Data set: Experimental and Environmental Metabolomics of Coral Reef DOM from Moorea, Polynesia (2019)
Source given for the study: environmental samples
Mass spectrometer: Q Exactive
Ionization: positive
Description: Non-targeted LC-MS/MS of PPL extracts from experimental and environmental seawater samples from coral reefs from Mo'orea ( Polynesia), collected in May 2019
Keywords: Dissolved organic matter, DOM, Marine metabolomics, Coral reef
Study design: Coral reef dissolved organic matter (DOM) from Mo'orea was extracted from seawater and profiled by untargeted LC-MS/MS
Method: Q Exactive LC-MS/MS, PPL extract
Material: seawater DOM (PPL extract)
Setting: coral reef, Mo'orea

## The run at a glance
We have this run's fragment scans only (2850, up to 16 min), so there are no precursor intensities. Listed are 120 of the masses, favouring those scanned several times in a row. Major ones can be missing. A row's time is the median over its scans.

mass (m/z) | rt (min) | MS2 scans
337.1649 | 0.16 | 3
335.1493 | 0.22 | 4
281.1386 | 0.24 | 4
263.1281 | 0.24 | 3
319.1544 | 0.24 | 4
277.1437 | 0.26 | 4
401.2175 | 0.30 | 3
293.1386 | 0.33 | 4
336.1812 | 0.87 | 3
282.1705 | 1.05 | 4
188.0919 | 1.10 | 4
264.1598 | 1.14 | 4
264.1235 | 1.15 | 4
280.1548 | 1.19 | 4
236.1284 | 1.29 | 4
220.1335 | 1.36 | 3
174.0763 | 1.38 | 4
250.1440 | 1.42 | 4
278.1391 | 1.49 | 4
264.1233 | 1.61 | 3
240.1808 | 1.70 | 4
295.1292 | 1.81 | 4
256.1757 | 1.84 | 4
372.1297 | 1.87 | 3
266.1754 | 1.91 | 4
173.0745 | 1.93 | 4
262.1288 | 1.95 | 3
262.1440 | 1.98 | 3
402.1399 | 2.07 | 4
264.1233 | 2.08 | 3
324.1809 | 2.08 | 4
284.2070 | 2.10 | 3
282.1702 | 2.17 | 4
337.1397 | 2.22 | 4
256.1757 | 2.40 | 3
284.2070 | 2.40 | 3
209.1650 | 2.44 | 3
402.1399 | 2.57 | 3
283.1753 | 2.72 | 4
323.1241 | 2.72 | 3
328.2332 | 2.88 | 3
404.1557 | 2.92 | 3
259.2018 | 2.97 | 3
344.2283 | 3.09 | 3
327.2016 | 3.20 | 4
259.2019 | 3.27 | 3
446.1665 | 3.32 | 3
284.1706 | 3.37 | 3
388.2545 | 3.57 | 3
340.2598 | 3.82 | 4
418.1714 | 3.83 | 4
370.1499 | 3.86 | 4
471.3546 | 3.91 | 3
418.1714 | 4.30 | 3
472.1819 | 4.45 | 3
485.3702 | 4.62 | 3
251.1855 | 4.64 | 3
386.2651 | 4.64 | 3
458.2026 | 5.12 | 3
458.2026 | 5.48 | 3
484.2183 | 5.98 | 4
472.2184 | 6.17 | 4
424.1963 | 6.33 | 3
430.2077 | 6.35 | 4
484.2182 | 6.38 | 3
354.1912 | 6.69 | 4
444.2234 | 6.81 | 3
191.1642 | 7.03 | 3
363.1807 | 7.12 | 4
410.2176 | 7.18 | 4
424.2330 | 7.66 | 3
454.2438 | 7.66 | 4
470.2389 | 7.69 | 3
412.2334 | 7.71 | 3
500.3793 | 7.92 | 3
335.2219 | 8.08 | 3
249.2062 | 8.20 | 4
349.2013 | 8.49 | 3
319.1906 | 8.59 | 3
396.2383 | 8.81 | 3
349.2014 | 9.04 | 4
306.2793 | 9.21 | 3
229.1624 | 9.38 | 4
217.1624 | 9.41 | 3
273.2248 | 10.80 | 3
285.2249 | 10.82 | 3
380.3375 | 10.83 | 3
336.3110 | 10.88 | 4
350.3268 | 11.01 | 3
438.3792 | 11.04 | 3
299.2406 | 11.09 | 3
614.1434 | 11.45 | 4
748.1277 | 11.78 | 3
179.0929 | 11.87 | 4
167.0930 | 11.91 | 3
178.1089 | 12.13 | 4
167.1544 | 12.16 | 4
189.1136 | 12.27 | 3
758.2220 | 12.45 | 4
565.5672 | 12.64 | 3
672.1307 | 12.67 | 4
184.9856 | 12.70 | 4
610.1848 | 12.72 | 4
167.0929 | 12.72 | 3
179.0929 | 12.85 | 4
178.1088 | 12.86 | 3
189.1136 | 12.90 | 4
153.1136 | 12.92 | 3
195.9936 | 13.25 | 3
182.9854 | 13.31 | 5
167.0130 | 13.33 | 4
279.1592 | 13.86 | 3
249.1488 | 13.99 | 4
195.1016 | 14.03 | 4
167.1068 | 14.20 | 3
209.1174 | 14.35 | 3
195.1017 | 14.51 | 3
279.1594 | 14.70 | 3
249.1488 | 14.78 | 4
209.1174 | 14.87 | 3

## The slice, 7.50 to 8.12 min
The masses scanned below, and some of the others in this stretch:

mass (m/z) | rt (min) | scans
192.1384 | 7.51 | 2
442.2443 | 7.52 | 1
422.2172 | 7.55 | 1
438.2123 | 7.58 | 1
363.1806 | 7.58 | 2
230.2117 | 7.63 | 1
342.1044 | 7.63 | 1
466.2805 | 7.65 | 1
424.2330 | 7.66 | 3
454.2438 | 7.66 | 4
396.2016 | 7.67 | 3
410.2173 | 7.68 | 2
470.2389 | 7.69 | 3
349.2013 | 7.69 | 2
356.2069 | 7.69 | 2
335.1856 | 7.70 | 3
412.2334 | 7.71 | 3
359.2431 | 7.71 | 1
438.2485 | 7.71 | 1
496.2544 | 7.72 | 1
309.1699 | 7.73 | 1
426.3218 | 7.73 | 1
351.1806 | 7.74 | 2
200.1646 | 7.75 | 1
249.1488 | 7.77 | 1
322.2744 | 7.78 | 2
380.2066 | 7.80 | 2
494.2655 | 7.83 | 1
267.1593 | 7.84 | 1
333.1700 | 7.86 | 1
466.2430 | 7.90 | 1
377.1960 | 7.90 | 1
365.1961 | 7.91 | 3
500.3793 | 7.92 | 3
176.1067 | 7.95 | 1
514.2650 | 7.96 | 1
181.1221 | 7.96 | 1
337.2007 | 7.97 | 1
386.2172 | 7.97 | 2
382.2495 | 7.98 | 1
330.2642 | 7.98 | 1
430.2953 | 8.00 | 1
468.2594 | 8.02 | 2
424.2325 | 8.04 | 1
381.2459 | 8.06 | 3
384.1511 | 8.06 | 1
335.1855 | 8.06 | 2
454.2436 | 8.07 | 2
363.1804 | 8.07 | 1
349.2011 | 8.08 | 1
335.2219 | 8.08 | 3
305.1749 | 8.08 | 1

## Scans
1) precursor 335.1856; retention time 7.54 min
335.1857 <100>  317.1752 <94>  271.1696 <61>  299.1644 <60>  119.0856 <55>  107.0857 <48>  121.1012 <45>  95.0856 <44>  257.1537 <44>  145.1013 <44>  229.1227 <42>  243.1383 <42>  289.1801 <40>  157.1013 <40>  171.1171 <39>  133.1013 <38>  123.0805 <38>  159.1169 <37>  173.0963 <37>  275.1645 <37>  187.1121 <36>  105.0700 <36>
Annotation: Ion formula C19H27O5+; adduct and structure open.
Peak formulas, by exact mass: 335.1857 C19H27O5+ (precursor); 317.1752 C19H25O4+ loss of H2O; 299.1644 C19H23O3+ loss of 2 H2O; 289.1801 C18H25O3+ loss of CH2O2; 275.1645 C17H23O3+ loss of C2H4O2; 271.1696 C18H23O2+ loss of CH2O2 + H2O; 257.1537 C17H21O2+ loss of C2H6O3; 243.1383 C16H19O2+ loss of C3H8O3; 229.1227 C15H17O2+; 187.1121 C13H15O+; 173.0963 C12H13O+; 171.1171 C13H15+; 159.1169 C12H15+; 157.1013 C12H13+; 145.1013 C11H13+; 133.1013 C10H13+; 123.0805 C8H11O+; 121.1012 C9H13+; 119.0856 C9H11+; 107.0857 C8H11+; 105.0700 C8H9+; 95.0856 C7H11+

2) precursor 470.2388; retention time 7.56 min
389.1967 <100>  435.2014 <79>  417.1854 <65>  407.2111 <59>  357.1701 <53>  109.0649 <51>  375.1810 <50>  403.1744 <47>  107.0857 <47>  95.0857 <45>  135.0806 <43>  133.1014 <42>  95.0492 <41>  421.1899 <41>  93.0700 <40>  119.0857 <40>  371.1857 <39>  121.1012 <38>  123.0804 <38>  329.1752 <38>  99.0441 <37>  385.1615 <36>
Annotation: C23H36NO9+; most likely C23H32O9 as [M+NH4]+. No structure assigned.
Peak formulas, by exact mass: 435.2014 C23H31O8+ loss of H2O + NH3; 389.1967 C22H29O6+; 375.1810 C21H27O6+; 371.1857 C22H27O5+; 357.1701 C21H25O5+; 329.1752 C20H25O4+; 135.0806 C9H11O+; 133.1014 C10H13+; 123.0804 C8H11O+; 121.1012 C9H13+; 119.0857 C9H11+; 109.0649 C7H9O+; 107.0857 C8H11+; 99.0441 C5H7O2+; 95.0857 C7H11+; 95.0492 C6H7O+; 93.0700 C7H9+

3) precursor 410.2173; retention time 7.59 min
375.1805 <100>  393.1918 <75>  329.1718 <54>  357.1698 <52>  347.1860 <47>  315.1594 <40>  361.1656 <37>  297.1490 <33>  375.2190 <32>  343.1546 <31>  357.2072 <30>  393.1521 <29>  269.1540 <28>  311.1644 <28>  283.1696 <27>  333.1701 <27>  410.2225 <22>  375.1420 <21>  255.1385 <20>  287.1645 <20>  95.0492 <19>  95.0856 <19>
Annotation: C21H32NO7+; most likely C21H28O7 as [M+NH4]+. No structure assigned.
Peak formulas, by exact mass: 410.2225 C21H32NO7+ (precursor); 393.1918 C21H29O7+ loss of NH3; 375.1805 C21H27O6+ loss of H2O + NH3; 361.1656 C20H25O6+; 357.1698 C21H25O5+ loss of 2 H2O + NH3; 347.1860 C20H27O5+ loss of CH5NO2; 343.1546 C20H23O5+; 333.1701 C19H25O5+ loss of C2H7NO2; 315.1594 C19H23O4+; 311.1644 C20H23O3+; 297.1490 C19H21O3+; 287.1645 C18H23O3+; 283.1696 C19H23O2+; 269.1540 C18H21O2+; 95.0856 C7H11+; 95.0492 C6H7O+

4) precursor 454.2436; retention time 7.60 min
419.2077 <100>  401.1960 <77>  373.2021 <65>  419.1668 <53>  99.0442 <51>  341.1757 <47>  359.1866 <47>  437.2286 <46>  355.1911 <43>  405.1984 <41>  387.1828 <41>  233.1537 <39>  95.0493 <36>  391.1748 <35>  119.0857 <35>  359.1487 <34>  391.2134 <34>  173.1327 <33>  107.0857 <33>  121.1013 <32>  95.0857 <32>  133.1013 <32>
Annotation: C23H36NO8+; most likely C23H32O8 as [M+NH4]+. No structure assigned.
Peak formulas, by exact mass: 419.2077 C23H31O7+ loss of H2O + NH3; 401.1960 C23H29O6+ loss of 2 H2O + NH3; 391.1748 C21H27O7+; 373.2021 C22H29O5+; 359.1866 C21H27O5+; 359.1487 C20H23O6+; 355.1911 C22H27O4+; 341.1757 C21H25O4+; 233.1537 C15H21O2+; 173.1327 C13H17+; 133.1013 C10H13+; 121.1013 C9H13+; 119.0857 C9H11+; 107.0857 C8H11+; 99.0442 C5H7O2+; 95.0857 C7H11+; 95.0493 C6H7O+

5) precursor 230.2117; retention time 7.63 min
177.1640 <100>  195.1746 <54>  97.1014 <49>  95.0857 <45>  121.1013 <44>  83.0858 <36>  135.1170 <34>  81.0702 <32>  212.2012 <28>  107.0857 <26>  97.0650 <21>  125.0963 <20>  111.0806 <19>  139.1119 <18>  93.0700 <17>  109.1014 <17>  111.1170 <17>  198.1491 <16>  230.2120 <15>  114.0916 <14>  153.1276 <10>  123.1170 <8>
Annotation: Ion formula C13H28NO2+; adduct and structure open. Class: Fatty Acyls.
Peak formulas, by exact mass: 230.2120 C13H28NO2+ (precursor); 212.2012 C13H26NO+ loss of H2O; 195.1746 C13H23O+ loss of H2O + NH3; 177.1640 C13H21+ loss of 2 H2O + NH3; 153.1276 C10H17O+; 135.1170 C10H15+; 125.0963 C8H13O+; 123.1170 C9H15+; 121.1013 C9H13+; 114.0916 C6H12NO+; 111.1170 C8H15+; 111.0806 C7H11O+; 109.1014 C8H13+; 107.0857 C8H11+; 97.1014 C7H13+; 97.0650 C6H9O+; 95.0857 C7H11+; 93.0700 C7H9+; 83.0858 C6H11+; 81.0702 C6H9+

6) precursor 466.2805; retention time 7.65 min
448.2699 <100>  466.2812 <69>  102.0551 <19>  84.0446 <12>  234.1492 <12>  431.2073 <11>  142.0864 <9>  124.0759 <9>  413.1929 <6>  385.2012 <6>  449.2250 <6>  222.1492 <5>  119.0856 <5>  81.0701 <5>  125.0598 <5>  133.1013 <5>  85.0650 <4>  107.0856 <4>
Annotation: Ion formula C25H40NO7+; adduct and structure open.
Peak formulas, by exact mass: 466.2812 C25H40NO7+ (precursor); 448.2699 C25H38NO6+ loss of H2O; 385.2012 C23H29O5+; 234.1492 C14H20NO2+; 222.1492 C13H20NO2+; 142.0864 C7H12NO2+; 133.1013 C10H13+; 125.0598 C7H9O2+; 124.0759 C7H10NO+; 119.0856 C9H11+; 107.0856 C8H11+; 102.0551 C4H8NO2+; 85.0650 C5H9O+; 84.0446 C4H6NO+; 81.0701 C6H9+

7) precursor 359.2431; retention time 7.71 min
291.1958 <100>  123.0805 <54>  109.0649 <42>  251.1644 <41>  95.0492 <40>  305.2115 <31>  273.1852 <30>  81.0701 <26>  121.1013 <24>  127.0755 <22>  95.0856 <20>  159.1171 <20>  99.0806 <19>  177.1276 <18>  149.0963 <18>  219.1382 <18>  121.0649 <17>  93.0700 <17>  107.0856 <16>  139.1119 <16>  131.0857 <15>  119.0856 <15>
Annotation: C19H35O6+; most likely C19H34O6 as [M+H]+. No structure assigned. Class: Fatty Acyls.
Peak formulas, by exact mass: 305.2115 C19H29O3+ loss of 3 H2O; 291.1958 C18H27O3+; 273.1852 C18H25O2+; 177.1276 C12H17O+; 159.1171 C12H15+; 149.0963 C10H13O+; 139.1119 C9H15O+; 131.0857 C10H11+; 127.0755 C7H11O2+; 123.0805 C8H11O+; 121.1013 C9H13+; 121.0649 C8H9O+; 119.0856 C9H11+; 109.0649 C7H9O+; 107.0856 C8H11+; 99.0806 C6H11O+; 95.0856 C7H11+; 95.0492 C6H7O+; 93.0700 C7H9+; 81.0701 C6H9+

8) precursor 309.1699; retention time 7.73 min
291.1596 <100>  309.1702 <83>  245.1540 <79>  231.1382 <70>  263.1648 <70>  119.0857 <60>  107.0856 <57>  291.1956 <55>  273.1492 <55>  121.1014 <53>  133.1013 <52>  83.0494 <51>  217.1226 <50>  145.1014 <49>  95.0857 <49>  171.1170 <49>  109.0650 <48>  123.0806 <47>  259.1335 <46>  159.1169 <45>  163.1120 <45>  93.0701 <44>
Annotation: Ion formula C17H25O5+; adduct and structure open.
Peak formulas, by exact mass: 309.1702 C17H25O5+ (precursor); 291.1596 C17H23O4+ loss of H2O; 273.1492 C17H21O3+ loss of 2 H2O; 263.1648 C16H23O3+ loss of CH2O2; 259.1335 C16H19O3+; 245.1540 C16H21O2+ loss of CH2O2 + H2O; 231.1382 C15H19O2+ loss of C2H6O3; 217.1226 C14H17O2+ loss of C3H8O3; 171.1170 C13H15+; 163.1120 C11H15O+; 159.1169 C12H15+; 145.1014 C11H13+; 133.1013 C10H13+; 123.0806 C8H11O+; 121.1014 C9H13+; 119.0857 C9H11+; 109.0650 C7H9O+; 107.0856 C8H11+; 95.0857 C7H11+; 93.0701 C7H9+; 83.0494 C5H7O+

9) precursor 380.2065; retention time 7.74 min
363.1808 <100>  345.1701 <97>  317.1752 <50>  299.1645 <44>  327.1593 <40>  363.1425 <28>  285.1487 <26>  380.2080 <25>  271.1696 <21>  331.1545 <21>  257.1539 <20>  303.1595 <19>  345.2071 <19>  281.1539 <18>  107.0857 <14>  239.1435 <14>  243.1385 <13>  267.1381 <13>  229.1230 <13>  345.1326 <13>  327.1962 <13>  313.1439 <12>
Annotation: C20H30NO6+; most likely C20H26O6 as [M+NH4]+. No structure assigned.
Peak formulas, by exact mass: 380.2080 C20H30NO6+ (precursor); 363.1808 C20H27O6+ loss of NH3; 345.1701 C20H25O5+ loss of H2O + NH3; 331.1545 C19H23O5+; 327.1593 C20H23O4+ loss of 2 H2O + NH3; 317.1752 C19H25O4+ loss of CH5NO2; 313.1439 C19H21O4+; 303.1595 C18H23O4+ loss of C2H7NO2; 299.1645 C19H23O3+; 285.1487 C18H21O3+; 281.1539 C19H21O2+; 271.1696 C18H23O2+; 267.1381 C18H19O2+; 257.1539 C17H21O2+; 243.1385 C16H19O2+; 239.1435 C17H19O+; 229.1230 C15H17O2+; 107.0857 C8H11+

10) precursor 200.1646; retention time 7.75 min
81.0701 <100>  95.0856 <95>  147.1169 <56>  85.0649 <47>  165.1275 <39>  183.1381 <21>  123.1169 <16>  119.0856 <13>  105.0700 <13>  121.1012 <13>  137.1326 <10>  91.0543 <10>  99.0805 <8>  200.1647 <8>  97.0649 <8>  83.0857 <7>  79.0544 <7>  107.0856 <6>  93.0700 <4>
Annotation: Ion formula C11H22NO2+; adduct and structure open.
Peak formulas, by exact mass: 200.1647 C11H22NO2+ (precursor); 183.1381 C11H19O2+ loss of NH3; 165.1275 C11H17O+ loss of H2O + NH3; 147.1169 C11H15+ loss of 2 H2O + NH3; 137.1326 C10H17+ loss of CH5NO2; 123.1169 C9H15+ loss of C2H7NO2; 121.1012 C9H13+; 119.0856 C9H11+; 107.0856 C8H11+; 105.0700 C8H9+; 99.0805 C6H11O+; 97.0649 C6H9O+; 95.0856 C7H11+; 93.0700 C7H9+; 91.0543 C7H7+; 85.0649 C5H9O+; 83.0857 C6H11+; 81.0701 C6H9+; 79.0544 C6H7+

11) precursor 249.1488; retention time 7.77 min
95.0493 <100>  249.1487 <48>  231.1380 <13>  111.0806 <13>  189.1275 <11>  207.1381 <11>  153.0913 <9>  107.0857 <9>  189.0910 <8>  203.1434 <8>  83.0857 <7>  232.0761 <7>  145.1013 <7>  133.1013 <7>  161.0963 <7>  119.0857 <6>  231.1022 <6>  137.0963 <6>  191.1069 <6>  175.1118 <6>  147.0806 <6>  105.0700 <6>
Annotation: Ion formula C15H21O3+; adduct and structure open.
Peak formulas, by exact mass: 249.1487 C15H21O3+ (precursor); 231.1380 C15H19O2+ loss of H2O; 207.1381 C13H19O2+ loss of C2H2O; 203.1434 C14H19O+ loss of CH2O2; 191.1069 C12H15O2+ loss of C3H6O; 189.1275 C13H17O+ loss of C2H4O2; 189.0910 C12H13O2+ loss of C3H8O; 175.1118 C12H15O+ loss of C3H6O2; 161.0963 C11H13O+ loss of C4H8O2; 153.0913 C9H13O2+ loss of C6H8O; 147.0806 C10H11O+; 145.1013 C11H13+; 137.0963 C9H13O+; 133.1013 C10H13+; 119.0857 C9H11+; 111.0806 C7H11O+; 107.0857 C8H11+; 105.0700 C8H9+; 95.0493 C6H7O+; 83.0857 C6H11+

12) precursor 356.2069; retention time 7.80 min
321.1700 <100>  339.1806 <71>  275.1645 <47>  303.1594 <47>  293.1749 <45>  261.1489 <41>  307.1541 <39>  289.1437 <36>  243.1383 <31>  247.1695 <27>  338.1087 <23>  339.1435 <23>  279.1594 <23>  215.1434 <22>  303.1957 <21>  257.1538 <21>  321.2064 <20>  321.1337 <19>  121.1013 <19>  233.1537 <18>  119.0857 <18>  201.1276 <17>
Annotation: C18H30NO6+; most likely C18H26O6 as [M+NH4]+. No structure assigned.
Peak formulas, by exact mass: 339.1806 C18H27O6+ loss of NH3; 321.1700 C18H25O5+ loss of H2O + NH3; 307.1541 C17H23O5+; 303.1594 C18H23O4+ loss of 2 H2O + NH3; 293.1749 C17H25O4+ loss of CH5NO2; 289.1437 C17H21O4+; 279.1594 C16H23O4+ loss of C2H7NO2; 275.1645 C17H23O3+; 261.1489 C16H21O3+; 257.1538 C17H21O2+; 247.1695 C16H23O2+; 243.1383 C16H19O2+; 233.1537 C15H21O2+; 215.1434 C15H19O+; 121.1013 C9H13+; 119.0857 C9H11+

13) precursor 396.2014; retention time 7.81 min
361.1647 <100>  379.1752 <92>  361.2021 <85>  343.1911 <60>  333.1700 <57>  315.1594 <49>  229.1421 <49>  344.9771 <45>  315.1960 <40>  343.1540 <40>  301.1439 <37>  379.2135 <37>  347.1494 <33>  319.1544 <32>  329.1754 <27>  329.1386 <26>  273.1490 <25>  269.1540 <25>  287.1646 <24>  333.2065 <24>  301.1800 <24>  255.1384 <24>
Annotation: C20H30NO7+; most likely C20H26O7 as [M+NH4]+. No structure assigned.
Peak formulas, by exact mass: 379.1752 C20H27O7+ loss of NH3; 361.1647 C20H25O6+ loss of H2O + NH3; 347.1494 C19H23O6+; 343.1540 C20H23O5+ loss of 2 H2O + NH3; 333.1700 C19H25O5+ loss of CH5NO2; 329.1386 C19H21O5+; 319.1544 C18H23O5+ loss of C2H7NO2; 315.1594 C19H23O4+; 301.1800 C19H25O3+ loss of CH5NO4; 301.1439 C18H21O4+; 287.1646 C18H23O3+; 273.1490 C17H21O3+; 269.1540 C18H21O2+; 255.1384 C17H19O2+

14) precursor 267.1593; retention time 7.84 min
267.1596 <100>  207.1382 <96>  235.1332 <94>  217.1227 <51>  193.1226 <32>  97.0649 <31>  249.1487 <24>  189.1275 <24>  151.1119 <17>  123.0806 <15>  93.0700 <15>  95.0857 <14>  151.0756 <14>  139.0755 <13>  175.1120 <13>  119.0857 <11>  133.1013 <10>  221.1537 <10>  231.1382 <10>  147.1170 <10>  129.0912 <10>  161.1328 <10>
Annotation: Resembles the [M+H]+ spectrum of Methyl jasmonate (CCC=CCC1C(=O)CCC1CC(=O)OC, m/z 225.1485); the precursor differs by +C2H2O. Ion C15H23O4+, neutral C15H22O4. The link is tentative.
Peak formulas, by exact mass: 267.1596 C15H23O4+ (precursor); 249.1487 C15H21O3+ loss of H2O; 235.1332 C14H19O3+ loss of CH4O; 231.1382 C15H19O2+ loss of 2 H2O; 217.1227 C14H17O2+; 207.1382 C13H19O2+ loss of C2H4O2; 193.1226 C12H17O2+ loss of C3H6O2; 189.1275 C13H17O+ loss of C2H6O3; 175.1120 C12H15O+ loss of C3H8O3; 161.1328 C12H17+; 151.1119 C10H15O+; 151.0756 C9H11O2+; 147.1170 C11H15+; 139.0755 C8H11O2+; 133.1013 C10H13+; 123.0806 C8H11O+; 119.0857 C9H11+; 97.0649 C6H9O+; 95.0857 C7H11+; 93.0700 C7H9+

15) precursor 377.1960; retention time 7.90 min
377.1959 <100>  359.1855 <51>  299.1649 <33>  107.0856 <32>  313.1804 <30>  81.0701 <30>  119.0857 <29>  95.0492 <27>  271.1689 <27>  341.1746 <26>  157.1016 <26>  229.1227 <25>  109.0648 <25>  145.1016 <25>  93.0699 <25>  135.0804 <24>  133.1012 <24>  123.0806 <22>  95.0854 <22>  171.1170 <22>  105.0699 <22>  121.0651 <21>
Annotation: Ion formula C21H29O6+; adduct and structure open. Class: Prenol lipids.
Peak formulas, by exact mass: 377.1959 C21H29O6+ (precursor); 359.1855 C21H27O5+ loss of H2O; 341.1746 C21H25O4+ loss of 2 H2O; 313.1804 C20H25O3+ loss of CH2O2 + H2O; 299.1649 C19H23O3+ loss of C2H6O3; 271.1689 C18H23O2+; 229.1227 C15H17O2+; 171.1170 C13H15+; 157.1016 C12H13+; 145.1016 C11H13+; 135.0804 C9H11O+; 133.1012 C10H13+; 123.0806 C8H11O+; 121.0651 C8H9O+; 119.0857 C9H11+; 109.0648 C7H9O+; 107.0856 C8H11+; 105.0699 C8H9+; 95.0854 C7H11+; 95.0492 C6H7O+; 93.0699 C7H9+; 81.0701 C6H9+

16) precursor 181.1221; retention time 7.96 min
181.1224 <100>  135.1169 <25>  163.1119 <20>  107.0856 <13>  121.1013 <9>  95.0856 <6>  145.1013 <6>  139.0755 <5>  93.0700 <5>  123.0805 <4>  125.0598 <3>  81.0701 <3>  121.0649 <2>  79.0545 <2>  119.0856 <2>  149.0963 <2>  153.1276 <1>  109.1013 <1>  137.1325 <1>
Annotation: [M+H]+, C11H16O2, O=C1C=C2C(C)(C)CCCC2(C)O1, Dihydroactinidiolide [level 2]. Belongs to Organoheterocyclic compounds > Benzofurans.
Peak formulas, by exact mass: 181.1224 C11H17O2+ (precursor); 163.1119 C11H15O+ loss of H2O; 153.1276 C10H17O+ loss of CO; 145.1013 C11H13+ loss of 2 H2O; 139.0755 C8H11O2+ loss of C3H6; 137.1325 C10H17+ loss of CO2; 135.1169 C10H15+ loss of CH2O2; 125.0598 C7H9O2+ loss of C4H8; 123.0805 C8H11O+ loss of C3H6O; 121.1013 C9H13+ loss of C2H4O2; 121.0649 C8H9O+ loss of C3H8O; 119.0856 C9H11+ loss of C2H6O2; 109.1013 C8H13+ loss of C3H4O2; 107.0856 C8H11+ loss of C3H6O2; 95.0856 C7H11+ loss of C4H6O2; 93.0700 C7H9+ loss of C4H8O2; 81.0701 C6H9+; 79.0545 C6H7+

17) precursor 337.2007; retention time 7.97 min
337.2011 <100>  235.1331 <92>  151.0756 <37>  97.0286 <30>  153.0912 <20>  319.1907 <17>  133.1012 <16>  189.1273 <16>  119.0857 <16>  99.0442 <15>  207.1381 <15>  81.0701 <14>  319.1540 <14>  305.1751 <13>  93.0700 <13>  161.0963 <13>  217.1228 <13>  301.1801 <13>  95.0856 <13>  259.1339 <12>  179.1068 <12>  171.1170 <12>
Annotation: Ion formula C19H29O5+; adduct and structure open.
Peak formulas, by exact mass: 337.2011 C19H29O5+ (precursor); 319.1907 C19H27O4+ loss of H2O; 305.1751 C18H25O4+ loss of CH4O; 301.1801 C19H25O3+ loss of 2 H2O; 259.1339 C16H19O3+; 235.1331 C14H19O3+; 217.1228 C14H17O2+; 207.1381 C13H19O2+; 189.1273 C13H17O+; 179.1068 C11H15O2+; 171.1170 C13H15+; 161.0963 C11H13O+; 153.0912 C9H13O2+; 151.0756 C9H11O2+; 133.1012 C10H13+; 119.0857 C9H11+; 99.0442 C5H7O2+; 97.0286 C5H5O2+; 95.0856 C7H11+; 93.0700 C7H9+; 81.0701 C6H9+

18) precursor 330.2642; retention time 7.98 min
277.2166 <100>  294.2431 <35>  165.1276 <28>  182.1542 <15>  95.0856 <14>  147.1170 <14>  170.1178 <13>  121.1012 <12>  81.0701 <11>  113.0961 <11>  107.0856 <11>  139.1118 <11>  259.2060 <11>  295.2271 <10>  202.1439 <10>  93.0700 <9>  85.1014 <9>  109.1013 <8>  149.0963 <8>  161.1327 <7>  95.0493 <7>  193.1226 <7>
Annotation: Ion formula C18H36NO4+; adduct and structure open.
Peak formulas, by exact mass: 295.2271 C18H31O3+ loss of H2O + NH3; 294.2431 C18H32NO2+ loss of 2 H2O; 277.2166 C18H29O2+ loss of 2 H2O + NH3; 259.2060 C18H27O+; 202.1439 C10H20NO3+; 182.1542 C11H20NO+; 170.1178 C9H16NO2+; 165.1276 C11H17O+; 161.1327 C12H17+; 149.0963 C10H13O+; 147.1170 C11H15+; 139.1118 C9H15O+; 121.1012 C9H13+; 113.0961 C7H13O+; 109.1013 C8H13+; 107.0856 C8H11+; 95.0856 C7H11+; 95.0493 C6H7O+; 93.0700 C7H9+; 85.1014 C6H13+; 81.0701 C6H9+

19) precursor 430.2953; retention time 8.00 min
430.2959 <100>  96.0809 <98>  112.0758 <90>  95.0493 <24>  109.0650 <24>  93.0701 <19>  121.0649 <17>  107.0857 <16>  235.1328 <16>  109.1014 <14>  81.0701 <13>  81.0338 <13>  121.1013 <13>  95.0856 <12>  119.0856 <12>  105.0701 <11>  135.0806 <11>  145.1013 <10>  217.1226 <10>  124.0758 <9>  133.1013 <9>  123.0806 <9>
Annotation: Ion formula C26H40NO4+; adduct and structure open.
Peak formulas, by exact mass: 430.2959 C26H40NO4+ (precursor); 235.1328 C14H19O3+; 217.1226 C14H17O2+; 145.1013 C11H13+; 135.0806 C9H11O+; 133.1013 C10H13+; 124.0758 C7H10NO+; 123.0806 C8H11O+; 121.1013 C9H13+; 121.0649 C8H9O+; 119.0856 C9H11+; 112.0758 C6H10NO+; 109.1014 C8H13+; 109.0650 C7H9O+; 107.0857 C8H11+; 105.0701 C8H9+; 96.0809 C6H10N+; 95.0856 C7H11+; 95.0493 C6H7O+; 93.0701 C7H9+; 81.0701 C6H9+; 81.0338 C5H5O+

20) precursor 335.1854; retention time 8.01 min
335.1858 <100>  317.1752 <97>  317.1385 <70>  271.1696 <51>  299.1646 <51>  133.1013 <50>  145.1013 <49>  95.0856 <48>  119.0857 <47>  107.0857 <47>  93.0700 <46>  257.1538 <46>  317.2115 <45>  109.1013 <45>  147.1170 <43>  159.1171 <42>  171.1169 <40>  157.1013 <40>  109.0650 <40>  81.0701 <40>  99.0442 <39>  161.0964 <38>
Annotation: Ion formula C19H27O5+; adduct and structure open.
Peak formulas, by exact mass: 335.1858 C19H27O5+ (precursor); 317.1752 C19H25O4+ loss of H2O; 299.1646 C19H23O3+ loss of 2 H2O; 271.1696 C18H23O2+ loss of CH2O2 + H2O; 257.1538 C17H21O2+ loss of C2H6O3; 171.1169 C13H15+; 161.0964 C11H13O+; 159.1171 C12H15+; 157.1013 C12H13+; 147.1170 C11H15+; 145.1013 C11H13+; 133.1013 C10H13+; 119.0857 C9H11+; 109.1013 C8H13+; 109.0650 C7H9O+; 107.0857 C8H11+; 99.0442 C5H7O2+; 95.0856 C7H11+; 93.0700 C7H9+; 81.0701 C6H9+

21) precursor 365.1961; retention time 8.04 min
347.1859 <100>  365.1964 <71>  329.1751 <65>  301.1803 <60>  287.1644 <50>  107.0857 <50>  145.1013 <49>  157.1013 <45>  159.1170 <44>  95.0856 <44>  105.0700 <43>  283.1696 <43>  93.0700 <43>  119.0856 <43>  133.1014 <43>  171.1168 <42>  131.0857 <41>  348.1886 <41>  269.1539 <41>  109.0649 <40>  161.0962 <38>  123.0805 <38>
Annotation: Ion formula C20H29O6+; adduct and structure open.
Peak formulas, by exact mass: 365.1964 C20H29O6+ (precursor); 347.1859 C20H27O5+ loss of H2O; 329.1751 C20H25O4+ loss of 2 H2O; 301.1803 C19H25O3+ loss of CH2O2 + H2O; 287.1644 C18H23O3+ loss of C2H6O3; 283.1696 C19H23O2+; 269.1539 C18H21O2+; 171.1168 C13H15+; 161.0962 C11H13O+; 159.1170 C12H15+; 157.1013 C12H13+; 145.1013 C11H13+; 133.1014 C10H13+; 131.0857 C10H11+; 123.0805 C8H11O+; 119.0856 C9H11+; 109.0649 C7H9O+; 107.0857 C8H11+; 105.0700 C8H9+; 95.0856 C7H11+; 93.0700 C7H9+

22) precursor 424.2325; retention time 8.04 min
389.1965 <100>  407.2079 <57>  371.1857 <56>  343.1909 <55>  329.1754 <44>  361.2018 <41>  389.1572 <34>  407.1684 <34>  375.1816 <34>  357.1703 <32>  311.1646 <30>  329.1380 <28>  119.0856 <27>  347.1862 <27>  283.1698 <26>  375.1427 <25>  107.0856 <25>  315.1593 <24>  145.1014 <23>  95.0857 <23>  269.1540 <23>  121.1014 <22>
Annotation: C22H34NO7+; most likely C22H30O7 as [M+NH4]+. No structure assigned.
Peak formulas, by exact mass: 407.2079 C22H31O7+ loss of NH3; 389.1965 C22H29O6+ loss of H2O + NH3; 375.1816 C21H27O6+; 371.1857 C22H27O5+ loss of 2 H2O + NH3; 361.2018 C21H29O5+ loss of CH5NO2; 357.1703 C21H25O5+; 347.1862 C20H27O5+ loss of C2H7NO2; 343.1909 C21H27O4+; 329.1754 C20H25O4+; 329.1380 C19H21O5+; 315.1593 C19H23O4+; 311.1646 C20H23O3+; 283.1698 C19H23O2+; 145.1014 C11H13+; 121.1014 C9H13+; 119.0856 C9H11+; 107.0856 C8H11+; 95.0857 C7H11+

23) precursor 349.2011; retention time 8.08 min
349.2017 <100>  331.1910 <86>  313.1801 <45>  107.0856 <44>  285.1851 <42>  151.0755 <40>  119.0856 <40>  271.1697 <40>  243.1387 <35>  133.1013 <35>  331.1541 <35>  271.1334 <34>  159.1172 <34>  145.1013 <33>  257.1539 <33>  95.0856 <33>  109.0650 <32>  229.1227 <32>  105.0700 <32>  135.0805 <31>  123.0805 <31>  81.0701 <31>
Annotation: Ion formula C20H29O5+; adduct and structure open.
Peak formulas, by exact mass: 349.2017 C20H29O5+ (precursor); 331.1910 C20H27O4+ loss of H2O; 313.1801 C20H25O3+ loss of 2 H2O; 285.1851 C19H25O2+ loss of CH2O2 + H2O; 271.1697 C18H23O2+ loss of C2H6O3; 271.1334 C17H19O3+; 257.1539 C17H21O2+ loss of C3H8O3; 243.1387 C16H19O2+; 229.1227 C15H17O2+; 159.1172 C12H15+; 151.0755 C9H11O2+; 145.1013 C11H13+; 135.0805 C9H11O+; 133.1013 C10H13+; 123.0805 C8H11O+; 119.0856 C9H11+; 109.0650 C7H9O+; 107.0856 C8H11+; 105.0700 C8H9+; 95.0856 C7H11+; 81.0701 C6H9+

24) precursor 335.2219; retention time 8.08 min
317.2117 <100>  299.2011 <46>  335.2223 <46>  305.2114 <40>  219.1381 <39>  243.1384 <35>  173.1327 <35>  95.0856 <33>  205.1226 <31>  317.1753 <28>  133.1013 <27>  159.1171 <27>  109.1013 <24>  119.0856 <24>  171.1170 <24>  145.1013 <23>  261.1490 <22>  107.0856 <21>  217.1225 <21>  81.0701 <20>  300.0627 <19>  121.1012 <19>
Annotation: C20H31O4+; most likely C20H30O4 as [M+H]+. No structure assigned.
Peak formulas, by exact mass: 335.2223 C20H31O4+ (precursor); 317.2117 C20H29O3+ loss of H2O; 305.2114 C19H29O3+ loss of CH2O; 299.2011 C20H27O2+ loss of 2 H2O; 261.1490 C16H21O3+ loss of C4H10O; 219.1381 C14H19O2+; 217.1225 C14H17O2+; 205.1226 C13H17O2+; 173.1327 C13H17+; 171.1170 C13H15+; 159.1171 C12H15+; 145.1013 C11H13+; 133.1013 C10H13+; 121.1012 C9H13+; 119.0856 C9H11+; 109.1013 C8H13+; 107.0856 C8H11+; 95.0856 C7H11+; 81.0701 C6H9+

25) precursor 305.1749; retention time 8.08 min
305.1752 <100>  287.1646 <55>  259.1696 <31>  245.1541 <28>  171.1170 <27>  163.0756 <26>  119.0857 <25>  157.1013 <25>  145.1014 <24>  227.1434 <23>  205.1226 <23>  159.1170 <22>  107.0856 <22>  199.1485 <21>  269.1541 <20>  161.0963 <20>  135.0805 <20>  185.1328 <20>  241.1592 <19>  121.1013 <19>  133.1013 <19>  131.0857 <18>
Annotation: Ion formula C18H25O4+; adduct and structure open.
Peak formulas, by exact mass: 305.1752 C18H25O4+ (precursor); 287.1646 C18H23O3+ loss of H2O; 269.1541 C18H21O2+ loss of 2 H2O; 259.1696 C17H23O2+ loss of CH2O2; 245.1541 C16H21O2+ loss of C2H4O2; 241.1592 C17H21O+ loss of CH2O2 + H2O; 227.1434 C16H19O+ loss of C2H6O3; 205.1226 C13H17O2+; 199.1485 C15H19+; 185.1328 C14H17+; 171.1170 C13H15+; 163.0756 C10H11O2+; 161.0963 C11H13O+; 159.1170 C12H15+; 157.1013 C12H13+; 145.1014 C11H13+; 135.0805 C9H11O+; 133.1013 C10H13+; 131.0857 C10H11+; 121.1013 C9H13+; 119.0857 C9H11+; 107.0856 C8H11+

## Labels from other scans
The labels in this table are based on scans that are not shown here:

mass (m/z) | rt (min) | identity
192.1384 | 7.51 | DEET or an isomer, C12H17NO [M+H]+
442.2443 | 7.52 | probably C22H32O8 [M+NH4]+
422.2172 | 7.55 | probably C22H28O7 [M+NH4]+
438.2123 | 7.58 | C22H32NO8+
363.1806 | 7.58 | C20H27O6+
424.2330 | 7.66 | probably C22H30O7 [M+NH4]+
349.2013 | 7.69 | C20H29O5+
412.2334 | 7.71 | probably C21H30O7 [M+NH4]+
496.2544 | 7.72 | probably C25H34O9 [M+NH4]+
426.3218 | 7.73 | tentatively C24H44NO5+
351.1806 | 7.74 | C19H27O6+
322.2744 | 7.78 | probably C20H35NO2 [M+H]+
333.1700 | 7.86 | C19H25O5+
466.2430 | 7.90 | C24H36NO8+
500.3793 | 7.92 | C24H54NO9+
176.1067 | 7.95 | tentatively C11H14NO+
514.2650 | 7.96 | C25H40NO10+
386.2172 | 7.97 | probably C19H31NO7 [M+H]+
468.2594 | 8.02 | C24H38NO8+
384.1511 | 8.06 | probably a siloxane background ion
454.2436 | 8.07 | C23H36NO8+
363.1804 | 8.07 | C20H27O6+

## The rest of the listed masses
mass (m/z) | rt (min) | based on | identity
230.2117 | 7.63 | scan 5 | C13H28NO2+
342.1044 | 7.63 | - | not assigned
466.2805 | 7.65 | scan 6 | C25H40NO7+
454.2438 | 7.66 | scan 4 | probably C23H32O8 [M+NH4]+
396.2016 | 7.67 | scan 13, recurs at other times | probably C20H26O7 [M+NH4]+ (perhaps background, or a peak's tail)
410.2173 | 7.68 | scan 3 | probably C21H28O7 [M+NH4]+
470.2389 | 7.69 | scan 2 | probably C23H32O9 [M+NH4]+
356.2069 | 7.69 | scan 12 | probably C18H26O6 [M+NH4]+
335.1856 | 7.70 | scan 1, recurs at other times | C19H27O5+ (perhaps background, or a peak's tail)
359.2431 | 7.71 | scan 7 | probably C19H34O6 [M+H]+
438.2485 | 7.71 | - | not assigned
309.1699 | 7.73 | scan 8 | C17H25O5+
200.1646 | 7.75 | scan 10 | C11H22NO2+
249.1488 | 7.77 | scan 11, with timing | probably [M+H-H2O]+ of the molecule that gives 267.1593 (C15H22O4)
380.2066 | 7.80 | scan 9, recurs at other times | probably C20H26O6 [M+NH4]+ (perhaps background, or a peak's tail)
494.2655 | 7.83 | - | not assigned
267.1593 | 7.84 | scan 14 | probably C15H22O4 [M+H]+
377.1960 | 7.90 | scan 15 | C21H29O6+
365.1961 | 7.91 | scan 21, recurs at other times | C20H29O6+ (perhaps background, or a peak's tail)
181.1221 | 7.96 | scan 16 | putatively Dihydroactinidiolide, C11H16O2 [M+H]+
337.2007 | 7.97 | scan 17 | C19H29O5+
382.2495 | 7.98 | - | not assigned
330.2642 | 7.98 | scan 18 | C18H36NO4+
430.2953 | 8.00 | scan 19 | C26H40NO4+
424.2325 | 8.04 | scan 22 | probably C22H30O7 [M+NH4]+
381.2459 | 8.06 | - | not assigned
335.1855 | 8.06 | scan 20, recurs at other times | C19H27O5+ (perhaps background, or a peak's tail)
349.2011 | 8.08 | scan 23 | C20H29O5+
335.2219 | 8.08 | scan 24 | probably C20H30O4 [M+H]+
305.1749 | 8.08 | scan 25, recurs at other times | C18H25O4+ (perhaps background, or a peak's tail)

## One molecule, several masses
- At 7.84 min, 2 masses probably come from one molecule, C15H22O4: 267.1593 [M+H]+ and 249.1488 [M+H-H2O]+.